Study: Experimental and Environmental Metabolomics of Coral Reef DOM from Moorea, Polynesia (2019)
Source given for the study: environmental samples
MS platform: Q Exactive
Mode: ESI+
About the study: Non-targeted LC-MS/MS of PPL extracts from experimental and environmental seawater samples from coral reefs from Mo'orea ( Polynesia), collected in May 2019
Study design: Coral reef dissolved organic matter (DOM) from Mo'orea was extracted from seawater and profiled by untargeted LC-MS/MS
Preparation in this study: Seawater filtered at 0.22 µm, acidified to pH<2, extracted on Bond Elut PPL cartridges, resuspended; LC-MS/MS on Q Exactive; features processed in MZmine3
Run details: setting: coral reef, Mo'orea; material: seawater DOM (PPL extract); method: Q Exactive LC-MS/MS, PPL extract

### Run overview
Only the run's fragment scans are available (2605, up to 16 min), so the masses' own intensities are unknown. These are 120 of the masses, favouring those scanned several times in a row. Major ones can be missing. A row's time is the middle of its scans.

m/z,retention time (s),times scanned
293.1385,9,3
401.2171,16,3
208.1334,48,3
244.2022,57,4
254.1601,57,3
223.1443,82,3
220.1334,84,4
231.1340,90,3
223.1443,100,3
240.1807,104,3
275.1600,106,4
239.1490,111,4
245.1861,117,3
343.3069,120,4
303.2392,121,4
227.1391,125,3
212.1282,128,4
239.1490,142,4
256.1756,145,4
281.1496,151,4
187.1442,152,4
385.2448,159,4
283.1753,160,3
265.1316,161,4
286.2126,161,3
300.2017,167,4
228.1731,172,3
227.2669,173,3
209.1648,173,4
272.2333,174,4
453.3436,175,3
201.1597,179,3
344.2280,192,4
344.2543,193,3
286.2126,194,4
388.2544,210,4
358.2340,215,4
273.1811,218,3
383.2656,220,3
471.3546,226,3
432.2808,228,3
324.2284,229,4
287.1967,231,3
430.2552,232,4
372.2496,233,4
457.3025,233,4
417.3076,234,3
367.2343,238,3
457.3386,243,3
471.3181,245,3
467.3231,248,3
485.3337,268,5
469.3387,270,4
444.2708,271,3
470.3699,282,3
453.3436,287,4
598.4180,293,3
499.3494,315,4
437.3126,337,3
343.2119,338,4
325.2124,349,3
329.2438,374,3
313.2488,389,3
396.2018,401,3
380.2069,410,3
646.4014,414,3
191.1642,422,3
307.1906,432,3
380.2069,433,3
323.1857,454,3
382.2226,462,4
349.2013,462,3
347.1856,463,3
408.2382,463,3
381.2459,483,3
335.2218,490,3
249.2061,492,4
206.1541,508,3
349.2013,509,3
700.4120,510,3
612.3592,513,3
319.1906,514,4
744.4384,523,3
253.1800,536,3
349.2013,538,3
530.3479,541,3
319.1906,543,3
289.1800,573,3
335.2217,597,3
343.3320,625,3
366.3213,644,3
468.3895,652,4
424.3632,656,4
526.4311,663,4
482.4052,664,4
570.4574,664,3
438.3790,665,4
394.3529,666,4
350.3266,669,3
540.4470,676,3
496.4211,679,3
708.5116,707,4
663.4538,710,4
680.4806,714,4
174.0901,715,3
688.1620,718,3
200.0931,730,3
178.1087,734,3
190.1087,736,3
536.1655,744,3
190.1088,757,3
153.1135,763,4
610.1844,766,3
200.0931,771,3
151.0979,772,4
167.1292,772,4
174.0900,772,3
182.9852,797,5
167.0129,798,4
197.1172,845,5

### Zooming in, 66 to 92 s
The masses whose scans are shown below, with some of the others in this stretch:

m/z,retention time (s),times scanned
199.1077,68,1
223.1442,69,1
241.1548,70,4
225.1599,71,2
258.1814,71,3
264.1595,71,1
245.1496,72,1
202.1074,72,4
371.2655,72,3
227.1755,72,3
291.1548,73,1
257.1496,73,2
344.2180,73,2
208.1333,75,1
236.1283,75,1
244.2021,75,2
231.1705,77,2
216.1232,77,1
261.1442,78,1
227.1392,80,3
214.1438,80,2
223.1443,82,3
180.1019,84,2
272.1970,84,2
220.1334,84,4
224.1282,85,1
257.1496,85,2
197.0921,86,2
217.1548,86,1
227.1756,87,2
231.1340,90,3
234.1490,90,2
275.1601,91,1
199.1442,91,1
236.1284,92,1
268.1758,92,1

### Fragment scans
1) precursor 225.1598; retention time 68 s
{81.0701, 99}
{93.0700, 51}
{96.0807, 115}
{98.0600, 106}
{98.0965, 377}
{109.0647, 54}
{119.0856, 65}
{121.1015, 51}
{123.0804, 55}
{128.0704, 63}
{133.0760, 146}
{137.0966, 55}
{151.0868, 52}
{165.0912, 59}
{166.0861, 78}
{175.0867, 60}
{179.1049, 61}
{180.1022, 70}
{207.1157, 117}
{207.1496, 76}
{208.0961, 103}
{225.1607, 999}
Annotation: The ion is C12H21N2O2+. Confidence 0.97.
Peak formulas, by exact mass:
- 81.0701: C6H9+
- 93.0700: C7H9+
- 96.0807: C6H10N+
- 98.0600: C5H8NO+
- 98.0965: C6H12N+
- 109.0647: C7H9O+
- 119.0856: C9H11+
- 121.1015: C9H13+
- 123.0804: C8H11O+
- 128.0704: C6H10NO2+ (loss of C6H11N)
- 137.0966: C9H13O+ (loss of C3H8N2O)
- 151.0868: C8H11N2O+ (loss of C4H10O)
- 165.0912: C10H13O2+ (loss of C2H8N2)
- 166.0861: C9H12NO2+ (loss of C3H9N)
- 180.1022: C10H14NO2+ (loss of C2H7N)
- 207.1496: C12H19N2O+ (loss of H2O)
- 225.1607: C12H21N2O2+ precursor

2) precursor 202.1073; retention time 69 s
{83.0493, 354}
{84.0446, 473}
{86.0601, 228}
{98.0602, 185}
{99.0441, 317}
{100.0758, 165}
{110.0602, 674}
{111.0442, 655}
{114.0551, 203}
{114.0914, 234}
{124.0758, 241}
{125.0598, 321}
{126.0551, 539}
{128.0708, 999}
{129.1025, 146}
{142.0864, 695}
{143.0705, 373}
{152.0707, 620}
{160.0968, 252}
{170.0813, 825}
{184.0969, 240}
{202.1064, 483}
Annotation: The ion is C9H16NO4+. Confidence 1.00.
Peak formulas, by exact mass:
- 83.0493: C5H7O+
- 84.0446: C4H6NO+
- 86.0601: C4H8NO+
- 98.0602: C5H8NO+
- 99.0441: C5H7O2+
- 100.0758: C5H10NO+
- 110.0602: C6H8NO+ (loss of C3H8O3)
- 111.0442: C6H7O2+ (loss of C3H9NO2)
- 114.0551: C5H8NO2+ (loss of C4H8O2)
- 114.0914: C6H12NO+ (loss of C3H4O3)
- 124.0758: C7H10NO+ (loss of C2H6O3)
- 125.0598: C7H9O2+ (loss of C2H7NO2)
- 126.0551: C6H8NO2+ (loss of C3H8O2)
- 128.0708: C6H10NO2+ (loss of C3H6O2)
- 142.0864: C7H12NO2+ (loss of C2H4O2)
- 143.0705: C7H11O3+ (loss of C2H5NO)
- 152.0707: C8H10NO2+
- 160.0968: C7H14NO3+ (loss of C2H2O)
- 170.0813: C8H12NO3+ (loss of CH4O)
- 184.0969: C9H14NO3+ (loss of H2O)
- 202.1064: C9H16NO4+ precursor

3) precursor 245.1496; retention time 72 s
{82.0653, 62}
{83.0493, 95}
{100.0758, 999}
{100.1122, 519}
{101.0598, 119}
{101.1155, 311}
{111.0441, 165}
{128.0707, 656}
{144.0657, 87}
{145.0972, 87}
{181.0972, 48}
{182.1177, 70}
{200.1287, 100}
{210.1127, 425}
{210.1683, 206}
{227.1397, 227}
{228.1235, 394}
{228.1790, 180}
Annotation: The ion is C11H21N2O4+. Confidence 0.99.
Peak formulas, by exact mass:
- 82.0653: C5H8N+
- 83.0493: C5H7O+
- 100.0758: C5H10NO+
- 100.1122: C6H14N+
- 101.0598: C5H9O2+
- 111.0441: C6H7O2+
- 128.0707: C6H10NO2+
- 144.0657: C6H10NO3+
- 145.0972: C6H13N2O2+
- 181.0972: C9H13N2O2+
- 182.1177: C10H16NO2+ (loss of CH5NO2)
- 200.1287: C10H18NO3+ (loss of CH3NO)
- 210.1127: C11H16NO3+ (loss of H2O + NH3)
- 227.1397: C11H19N2O3+ (loss of H2O)
- 228.1235: C11H18NO4+ (loss of NH3)

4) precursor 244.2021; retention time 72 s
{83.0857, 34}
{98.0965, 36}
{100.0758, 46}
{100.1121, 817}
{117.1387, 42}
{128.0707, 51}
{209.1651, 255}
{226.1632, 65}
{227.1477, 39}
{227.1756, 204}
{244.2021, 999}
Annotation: The ion is C12H26N3O2+. Confidence 1.00.
Peak formulas, by exact mass:
- 83.0857: C6H11+
- 98.0965: C6H12N+
- 100.0758: C5H10NO+
- 100.1121: C6H14N+
- 117.1387: C6H17N2+
- 128.0707: C6H10NO2+
- 209.1651: C12H21N2O+ (loss of H2O + NH3)
- 227.1756: C12H23N2O2+ (loss of NH3)
- 244.2021: C12H26N3O2+ precursor

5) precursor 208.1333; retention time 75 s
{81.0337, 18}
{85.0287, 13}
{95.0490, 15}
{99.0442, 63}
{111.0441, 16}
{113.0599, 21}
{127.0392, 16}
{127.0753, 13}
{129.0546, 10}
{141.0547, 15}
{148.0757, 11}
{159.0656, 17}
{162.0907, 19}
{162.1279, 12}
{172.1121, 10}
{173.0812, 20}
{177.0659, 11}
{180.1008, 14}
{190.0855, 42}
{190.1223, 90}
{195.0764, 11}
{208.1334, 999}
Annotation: The ion is C12H18NO2+. Confidence 1.00.
Peak formulas, by exact mass:
- 81.0337: C5H5O+
- 85.0287: C4H5O2+
- 95.0490: C6H7O+
- 99.0442: C5H7O2+
- 111.0441: C6H7O2+ (loss of C6H11N)
- 113.0599: C6H9O2+ (loss of C6H9N)
- 127.0753: C7H11O2+ (loss of C5H7N)
- 148.0757: C9H10NO+ (loss of C3H8O)
- 162.0907: C10H12NO+ (loss of C2H6O)
- 162.1279: C11H16N+ (loss of CH2O2)
- 172.1121: C12H14N+ (loss of 2 H2O)
- 190.1223: C12H16NO+ (loss of H2O)
- 208.1334: C12H18NO2+ precursor

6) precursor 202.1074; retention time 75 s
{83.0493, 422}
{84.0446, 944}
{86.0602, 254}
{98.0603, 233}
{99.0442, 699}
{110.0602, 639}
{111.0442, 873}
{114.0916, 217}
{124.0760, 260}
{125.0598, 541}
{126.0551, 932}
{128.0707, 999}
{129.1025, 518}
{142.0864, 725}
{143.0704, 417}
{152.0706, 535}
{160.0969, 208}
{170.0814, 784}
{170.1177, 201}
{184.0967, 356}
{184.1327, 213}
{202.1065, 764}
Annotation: The ion is C9H16NO4+. Confidence 1.00.
Peak formulas, by exact mass:
- 83.0493: C5H7O+
- 84.0446: C4H6NO+
- 86.0602: C4H8NO+
- 98.0603: C5H8NO+
- 99.0442: C5H7O2+
- 110.0602: C6H8NO+ (loss of C3H8O3)
- 111.0442: C6H7O2+ (loss of C3H9NO2)
- 114.0916: C6H12NO+ (loss of C3H4O3)
- 124.0760: C7H10NO+ (loss of C2H6O3)
- 125.0598: C7H9O2+ (loss of C2H7NO2)
- 126.0551: C6H8NO2+ (loss of C3H8O2)
- 128.0707: C6H10NO2+ (loss of C3H6O2)
- 142.0864: C7H12NO2+ (loss of C2H4O2)
- 143.0704: C7H11O3+ (loss of C2H5NO)
- 152.0706: C8H10NO2+
- 160.0969: C7H14NO3+ (loss of C2H2O)
- 170.0814: C8H12NO3+ (loss of CH4O)
- 184.0967: C9H14NO3+ (loss of H2O)
- 202.1065: C9H16NO4+ precursor

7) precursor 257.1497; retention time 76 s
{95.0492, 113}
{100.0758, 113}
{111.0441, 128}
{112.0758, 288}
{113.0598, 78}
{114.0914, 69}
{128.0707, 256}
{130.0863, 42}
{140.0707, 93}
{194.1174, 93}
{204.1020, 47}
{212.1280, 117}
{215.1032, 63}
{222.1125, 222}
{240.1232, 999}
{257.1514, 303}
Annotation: The ion is C12H21N2O4+. Confidence 0.99.
Peak formulas, by exact mass:
- 95.0492: C6H7O+
- 100.0758: C5H10NO+
- 111.0441: C6H7O2+
- 112.0758: C6H10NO+
- 113.0598: C6H9O2+
- 114.0914: C6H12NO+
- 128.0707: C6H10NO2+
- 130.0863: C6H12NO2+
- 140.0707: C7H10NO2+
- 194.1174: C11H16NO2+ (loss of CH5NO2)
- 204.1020: C12H14NO2+ (loss of 2 H2O + NH3)
- 212.1280: C11H18NO3+ (loss of CH3NO)
- 215.1032: C9H15N2O4+ (loss of C3H6)
- 222.1125: C12H16NO3+ (loss of H2O + NH3)
- 240.1232: C12H18NO4+ (loss of NH3)
- 257.1514: C12H21N2O4+ precursor

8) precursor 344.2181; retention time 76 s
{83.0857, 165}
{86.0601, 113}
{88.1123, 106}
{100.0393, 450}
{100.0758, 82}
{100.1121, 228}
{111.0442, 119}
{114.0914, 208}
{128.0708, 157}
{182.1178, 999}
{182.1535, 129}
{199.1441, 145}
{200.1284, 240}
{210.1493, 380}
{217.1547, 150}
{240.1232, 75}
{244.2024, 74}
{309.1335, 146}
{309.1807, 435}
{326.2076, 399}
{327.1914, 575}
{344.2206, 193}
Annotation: Likely formula C16H29N3O5 ([M+H]+, ion C16H30N3O5+). Confidence 0.94.
Peak formulas, by exact mass:
- 83.0857: C6H11+
- 86.0601: C4H8NO+
- 88.1123: C5H14N+
- 100.0393: C4H6NO2+
- 100.0758: C5H10NO+
- 100.1121: C6H14N+
- 111.0442: C6H7O2+
- 114.0914: C6H12NO+
- 128.0708: C6H10NO2+
- 182.1178: C10H16NO2+
- 182.1535: C11H20NO+
- 199.1441: C10H19N2O2+
- 200.1284: C10H18NO3+
- 210.1493: C12H20NO2+
- 217.1547: C10H21N2O3+
- 240.1232: C12H18NO4+
- 244.2024: C12H26N3O2+
- 309.1807: C16H25N2O4+ (loss of H2O + NH3)
- 326.2076: C16H28N3O4+ (loss of H2O)
- 327.1914: C16H27N2O5+ (loss of NH3)
- 344.2206: C16H30N3O5+ precursor

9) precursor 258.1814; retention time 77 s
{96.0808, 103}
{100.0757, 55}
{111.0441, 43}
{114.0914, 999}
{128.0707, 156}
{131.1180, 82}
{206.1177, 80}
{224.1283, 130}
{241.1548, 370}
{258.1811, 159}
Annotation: Likely formula C12H23N3O3 ([M+H]+, ion C12H24N3O3+). Confidence 0.97.
Peak formulas, by exact mass:
- 96.0808: C6H10N+
- 100.0757: C5H10NO+
- 111.0441: C6H7O2+
- 114.0914: C6H12NO+
- 128.0707: C6H10NO2+
- 131.1180: C6H15N2O+
- 241.1548: C12H21N2O3+ (loss of NH3)
- 258.1811: C12H24N3O3+ precursor
Ranked candidates for C12H23N3O3 [M+H]+:
- NC(=O)CCCCCNC(=O)CCCCC(N)=O (in silico), p=18%
- not listed, p=82%

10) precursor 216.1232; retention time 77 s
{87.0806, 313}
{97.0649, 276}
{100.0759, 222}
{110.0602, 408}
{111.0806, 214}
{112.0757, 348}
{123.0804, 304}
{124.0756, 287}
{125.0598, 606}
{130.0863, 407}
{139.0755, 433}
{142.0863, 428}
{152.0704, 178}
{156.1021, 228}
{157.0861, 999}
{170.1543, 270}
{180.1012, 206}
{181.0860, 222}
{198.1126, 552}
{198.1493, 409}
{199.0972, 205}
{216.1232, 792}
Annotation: The ion is C10H18NO4+. Confidence 1.00.
Peak formulas, by exact mass:
- 87.0806: C5H11O+
- 97.0649: C6H9O+
- 100.0759: C5H10NO+
- 110.0602: C6H8NO+
- 111.0806: C7H11O+
- 112.0757: C6H10NO+
- 123.0804: C8H11O+ (loss of C2H7NO3)
- 124.0756: C7H10NO+ (loss of C3H8O3)
- 125.0598: C7H9O2+ (loss of C3H9NO2)
- 130.0863: C6H12NO2+ (loss of C4H6O2)
- 139.0755: C8H11O2+ (loss of C2H7NO2)
- 142.0863: C7H12NO2+ (loss of C3H6O2)
- 152.0704: C8H10NO2+
- 156.1021: C8H14NO2+ (loss of C2H4O2)
- 157.0861: C8H13O3+ (loss of C2H5NO)
- 180.1012: C10H14NO2+ (loss of 2 H2O)
- 181.0860: C10H13O3+ (loss of H2O + NH3)
- 198.1126: C10H16NO3+ (loss of H2O)
- 199.0972: C10H15O4+ (loss of NH3)
- 216.1232: C10H18NO4+ precursor

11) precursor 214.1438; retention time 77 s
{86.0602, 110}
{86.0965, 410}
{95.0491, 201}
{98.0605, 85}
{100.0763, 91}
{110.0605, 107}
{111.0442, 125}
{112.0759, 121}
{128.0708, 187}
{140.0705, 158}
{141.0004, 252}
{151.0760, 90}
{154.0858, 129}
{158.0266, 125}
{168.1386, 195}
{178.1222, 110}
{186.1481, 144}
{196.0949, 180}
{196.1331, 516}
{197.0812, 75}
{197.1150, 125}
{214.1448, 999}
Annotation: The ion is C11H20NO3+. Confidence 1.00.
Peak formulas, by exact mass:
- 86.0602: C4H8NO+
- 86.0965: C5H12N+
- 95.0491: C6H7O+
- 98.0605: C5H8NO+
- 100.0763: C5H10NO+
- 110.0605: C6H8NO+
- 111.0442: C6H7O2+
- 112.0759: C6H10NO+
- 128.0708: C6H10NO2+ (loss of C5H10O)
- 140.0705: C7H10NO2+ (loss of C4H10O)
- 151.0760: C9H11O2+
- 154.0858: C8H12NO2+ (loss of C3H8O)
- 168.1386: C10H18NO+ (loss of CH2O2)
- 178.1222: C11H16NO+ (loss of 2 H2O)
- 186.1481: C10H20NO2+ (loss of CO)
- 196.1331: C11H18NO2+ (loss of H2O)
- 214.1448: C11H20NO3+ precursor

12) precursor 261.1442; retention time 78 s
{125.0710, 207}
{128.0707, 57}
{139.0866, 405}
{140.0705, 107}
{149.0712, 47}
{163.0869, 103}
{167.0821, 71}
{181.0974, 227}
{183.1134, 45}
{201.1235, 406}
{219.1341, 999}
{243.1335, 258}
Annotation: The ion is C11H21N2O5+. Confidence 0.98.
Peak formulas, by exact mass:
- 125.0710: C6H9N2O+
- 128.0707: C6H10NO2+
- 139.0866: C7H11N2O+
- 140.0705: C7H10NO2+
- 149.0712: C8H9N2O+
- 163.0869: C9H11N2O+
- 167.0821: C8H11N2O2+
- 181.0974: C9H13N2O2+
- 183.1134: C9H15N2O2+ (loss of C2H6O3)
- 201.1235: C9H17N2O3+ (loss of C2H4O2)
- 219.1341: C9H19N2O4+ (loss of C2H2O)
- 243.1335: C11H19N2O4+ (loss of H2O)

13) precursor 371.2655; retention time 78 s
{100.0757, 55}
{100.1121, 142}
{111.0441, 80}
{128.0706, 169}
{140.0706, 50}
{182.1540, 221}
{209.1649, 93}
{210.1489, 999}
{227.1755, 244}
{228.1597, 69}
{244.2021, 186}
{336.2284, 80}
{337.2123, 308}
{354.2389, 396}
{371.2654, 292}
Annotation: The ion is C18H35N4O4+. Confidence 1.00.
Peak formulas, by exact mass:
- 100.0757: C5H10NO+
- 100.1121: C6H14N+
- 111.0441: C6H7O2+
- 128.0706: C6H10NO2+
- 140.0706: C7H10NO2+
- 182.1540: C11H20NO+
- 209.1649: C12H21N2O+
- 210.1489: C12H20NO2+
- 227.1755: C12H23N2O2+
- 228.1597: C12H22NO3+
- 244.2021: C12H26N3O2+
- 336.2284: C18H30N3O3+ (loss of H2O + NH3)
- 354.2389: C18H32N3O4+ (loss of NH3)
- 371.2654: C18H35N4O4+ precursor

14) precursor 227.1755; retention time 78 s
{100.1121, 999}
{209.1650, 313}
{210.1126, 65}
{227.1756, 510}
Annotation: The ion is C12H23N2O2+. Confidence 1.00.
Peak formulas, by exact mass:
- 100.1121: C6H14N+
- 209.1650: C12H21N2O+ (loss of H2O)
- 227.1756: C12H23N2O2+ precursor

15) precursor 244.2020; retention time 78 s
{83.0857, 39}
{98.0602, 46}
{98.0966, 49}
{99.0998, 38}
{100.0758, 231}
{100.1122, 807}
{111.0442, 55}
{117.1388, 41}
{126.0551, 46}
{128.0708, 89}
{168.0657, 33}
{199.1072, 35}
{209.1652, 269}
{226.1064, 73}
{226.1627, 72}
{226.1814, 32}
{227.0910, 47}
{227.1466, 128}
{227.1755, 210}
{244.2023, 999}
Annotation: The ion is C12H26N3O2+. Confidence 1.00.
Peak formulas, by exact mass:
- 83.0857: C6H11+
- 98.0602: C5H8NO+
- 98.0966: C6H12N+
- 100.0758: C5H10NO+
- 100.1122: C6H14N+
- 111.0442: C6H7O2+
- 117.1388: C6H17N2+
- 126.0551: C6H8NO2+
- 128.0708: C6H10NO2+
- 209.1652: C12H21N2O+ (loss of H2O + NH3)
- 227.1755: C12H23N2O2+ (loss of NH3)
- 244.2023: C12H26N3O2+ precursor

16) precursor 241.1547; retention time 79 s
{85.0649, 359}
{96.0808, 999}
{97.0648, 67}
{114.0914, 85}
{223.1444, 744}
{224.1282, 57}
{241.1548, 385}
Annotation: The ion is C12H21N2O3+. Confidence 1.00.
Peak formulas, by exact mass:
- 85.0649: C5H9O+
- 96.0808: C6H10N+
- 97.0648: C6H9O+
- 114.0914: C6H12NO+
- 223.1444: C12H19N2O2+ (loss of H2O)
- 224.1282: C12H18NO3+ (loss of NH3)
- 241.1548: C12H21N2O3+ precursor

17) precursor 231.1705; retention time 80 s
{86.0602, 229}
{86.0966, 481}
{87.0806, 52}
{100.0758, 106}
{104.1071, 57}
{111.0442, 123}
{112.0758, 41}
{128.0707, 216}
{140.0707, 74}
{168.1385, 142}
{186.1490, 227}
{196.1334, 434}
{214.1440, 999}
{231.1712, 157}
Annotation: Likely formula C11H22N2O3 ([M+H]+, ion C11H23N2O3+). Confidence 0.72.
Peak formulas, by exact mass:
- 86.0602: C4H8NO+
- 86.0966: C5H12N+
- 87.0806: C5H11O+
- 100.0758: C5H10NO+
- 104.1071: C5H14NO+
- 111.0442: C6H7O2+
- 112.0758: C6H10NO+
- 128.0707: C6H10NO2+
- 168.1385: C10H18NO+ (loss of CH5NO2)
- 186.1490: C10H20NO2+ (loss of CH3NO)
- 196.1334: C11H18NO2+ (loss of H2O + NH3)
- 214.1440: C11H20NO3+ (loss of NH3)
- 231.1712: C11H23N2O3+ precursor
Ranked candidates for C11H22N2O3 [M+H]+:
- NC(=O)CCCCC(=O)NCCCCCO (in silico), p=14%
- not listed, p=86%

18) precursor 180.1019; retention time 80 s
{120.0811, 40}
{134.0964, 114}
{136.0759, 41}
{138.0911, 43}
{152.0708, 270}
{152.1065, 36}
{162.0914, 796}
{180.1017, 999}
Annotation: The ion is C10H14NO2+. Confidence 1.00.
Peak formulas, by exact mass:
- 120.0811: C8H10N+ (loss of C2H4O2)
- 134.0964: C9H12N+ (loss of CH2O2)
- 136.0759: C8H10NO+ (loss of C2H4O)
- 138.0911: C8H12NO+ (loss of C2H2O)
- 152.0708: C8H10NO2+ (loss of C2H4)
- 152.1065: C9H14NO+ (loss of CO)
- 162.0914: C10H12NO+ (loss of H2O)
- 180.1017: C10H14NO2+ precursor

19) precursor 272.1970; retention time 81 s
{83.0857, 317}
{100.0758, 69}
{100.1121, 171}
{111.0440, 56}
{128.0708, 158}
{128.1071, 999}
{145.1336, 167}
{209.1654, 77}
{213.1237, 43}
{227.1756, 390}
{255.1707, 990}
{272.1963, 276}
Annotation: The ion is C13H26N3O3+. Confidence 0.96. Likely class: Carboxylic acids and derivatives.
Peak formulas, by exact mass:
- 83.0857: C6H11+
- 100.0758: C5H10NO+
- 100.1121: C6H14N+
- 111.0440: C6H7O2+
- 128.0708: C6H10NO2+
- 128.1071: C7H14NO+
- 145.1336: C7H17N2O+
- 209.1654: C12H21N2O+ (loss of CH5NO2)
- 213.1237: C10H17N2O3+ (loss of C3H9N)
- 227.1756: C12H23N2O2+ (loss of CH3NO)
- 255.1707: C13H23N2O3+ (loss of NH3)
- 272.1963: C13H26N3O3+ precursor

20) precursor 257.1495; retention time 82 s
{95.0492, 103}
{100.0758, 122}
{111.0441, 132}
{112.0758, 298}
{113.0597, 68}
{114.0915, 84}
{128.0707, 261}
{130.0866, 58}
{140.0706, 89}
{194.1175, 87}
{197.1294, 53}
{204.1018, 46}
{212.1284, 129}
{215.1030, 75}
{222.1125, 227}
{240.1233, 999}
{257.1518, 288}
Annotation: The ion is C12H21N2O4+. Confidence 0.99.
Peak formulas, by exact mass:
- 95.0492: C6H7O+
- 100.0758: C5H10NO+
- 111.0441: C6H7O2+
- 112.0758: C6H10NO+
- 113.0597: C6H9O2+
- 114.0915: C6H12NO+
- 128.0707: C6H10NO2+
- 130.0866: C6H12NO2+
- 140.0706: C7H10NO2+
- 194.1175: C11H16NO2+ (loss of CH5NO2)
- 197.1294: C10H17N2O2+ (loss of C2H4O2)
- 204.1018: C12H14NO2+ (loss of 2 H2O + NH3)
- 212.1284: C11H18NO3+ (loss of CH3NO)
- 215.1030: C9H15N2O4+ (loss of C3H6)
- 222.1125: C12H16NO3+ (loss of H2O + NH3)
- 240.1233: C12H18NO4+ (loss of NH3)
- 257.1518: C12H21N2O4+ precursor

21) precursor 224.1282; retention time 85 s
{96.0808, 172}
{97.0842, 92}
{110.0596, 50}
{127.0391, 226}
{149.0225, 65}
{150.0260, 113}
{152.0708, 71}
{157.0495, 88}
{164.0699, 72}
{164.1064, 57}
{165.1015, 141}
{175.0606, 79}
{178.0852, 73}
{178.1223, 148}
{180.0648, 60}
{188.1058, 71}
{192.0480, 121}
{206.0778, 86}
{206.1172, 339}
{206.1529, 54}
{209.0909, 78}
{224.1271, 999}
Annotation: The ion is C12H18NO3+. Confidence 0.99.
Peak formulas, by exact mass:
- 96.0808: C6H10N+
- 110.0596: C6H8NO+
- 127.0391: C6H7O3+ (loss of C6H11N)
- 152.0708: C8H10NO2+ (loss of C4H8O)
- 164.0699: C9H10NO2+ (loss of C3H8O)
- 164.1064: C10H14NO+ (loss of C2H4O2)
- 178.1223: C11H16NO+ (loss of CH2O2)
- 180.0648: C9H10NO3+ (loss of C3H8)
- 206.1172: C12H16NO2+ (loss of H2O)
- 224.1271: C12H18NO3+ precursor

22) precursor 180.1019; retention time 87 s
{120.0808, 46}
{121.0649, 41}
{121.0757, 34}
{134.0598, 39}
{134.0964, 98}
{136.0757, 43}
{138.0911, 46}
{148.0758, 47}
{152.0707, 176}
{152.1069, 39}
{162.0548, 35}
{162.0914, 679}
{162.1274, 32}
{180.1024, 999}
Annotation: Likely formula C10H13NO2 ([M+H]+, ion C10H14NO2+). Confidence 0.82.
Peak formulas, by exact mass:
- 120.0808: C8H10N+ (loss of C2H4O2)
- 121.0649: C8H9O+ (loss of C2H5NO)
- 134.0598: C8H8NO+ (loss of C2H6O)
- 134.0964: C9H12N+ (loss of CH2O2)
- 136.0757: C8H10NO+ (loss of C2H4O)
- 138.0911: C8H12NO+ (loss of C2H2O)
- 148.0758: C9H10NO+ (loss of CH4O)
- 152.0707: C8H10NO2+ (loss of C2H4)
- 152.1069: C9H14NO+ (loss of CO)
- 162.0914: C10H12NO+ (loss of H2O)
- 180.1024: C10H14NO2+ precursor

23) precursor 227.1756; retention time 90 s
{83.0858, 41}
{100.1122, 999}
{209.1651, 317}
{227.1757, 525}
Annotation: The ion is C12H23N2O2+. Confidence 1.00.
Peak formulas, by exact mass:
- 83.0858: C6H11+
- 100.1122: C6H14N+
- 209.1651: C12H21N2O+ (loss of H2O)
- 227.1757: C12H23N2O2+ precursor

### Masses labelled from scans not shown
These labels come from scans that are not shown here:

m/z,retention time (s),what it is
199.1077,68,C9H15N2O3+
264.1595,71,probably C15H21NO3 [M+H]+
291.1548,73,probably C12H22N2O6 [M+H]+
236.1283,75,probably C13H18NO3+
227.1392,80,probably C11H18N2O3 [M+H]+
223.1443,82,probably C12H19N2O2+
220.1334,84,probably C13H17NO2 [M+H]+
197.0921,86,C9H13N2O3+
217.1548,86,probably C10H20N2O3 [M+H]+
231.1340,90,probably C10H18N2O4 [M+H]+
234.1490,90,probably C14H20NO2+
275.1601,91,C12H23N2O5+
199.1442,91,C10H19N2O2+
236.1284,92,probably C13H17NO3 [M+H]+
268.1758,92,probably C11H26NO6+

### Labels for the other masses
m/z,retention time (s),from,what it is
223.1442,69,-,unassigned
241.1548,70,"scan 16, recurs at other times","C12H21N2O3+ (perhaps background, or a peak's tail)"
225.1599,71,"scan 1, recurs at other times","C12H21N2O2+ (perhaps background, or a peak's tail)"
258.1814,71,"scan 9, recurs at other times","probably C12H23N3O3 [M+H]+ (perhaps background, or a peak's tail)"
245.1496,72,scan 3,C11H21N2O4+
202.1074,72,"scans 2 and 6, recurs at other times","C9H16NO4+ (perhaps background, or a peak's tail)"
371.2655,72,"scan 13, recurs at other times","C18H35N4O4+ (perhaps background, or a peak's tail)"
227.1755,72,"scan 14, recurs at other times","C12H23N2O2+ (perhaps background, or a peak's tail)"
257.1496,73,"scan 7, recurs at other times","C12H21N2O4+ (perhaps background, or a peak's tail)"
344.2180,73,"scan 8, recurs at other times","probably C16H29N3O5 [M+H]+ (perhaps background, or a peak's tail)"
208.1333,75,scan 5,C12H18NO2+
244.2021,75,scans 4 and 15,C12H26N3O2+
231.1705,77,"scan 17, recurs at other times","probably C11H22N2O3 [M+H]+ (perhaps background, or a peak's tail)"
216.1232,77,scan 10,C10H18NO4+
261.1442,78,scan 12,C11H21N2O5+
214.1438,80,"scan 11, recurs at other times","C11H20NO3+ (perhaps background, or a peak's tail)"
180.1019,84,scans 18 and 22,probably C10H13NO2 [M+H]+
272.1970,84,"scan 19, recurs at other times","C13H26N3O3+ (perhaps background, or a peak's tail)"
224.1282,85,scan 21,C12H18NO3+
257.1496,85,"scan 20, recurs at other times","C12H21N2O4+ (perhaps background, or a peak's tail)"
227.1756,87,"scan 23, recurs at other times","C12H23N2O2+ (perhaps background, or a peak's tail)"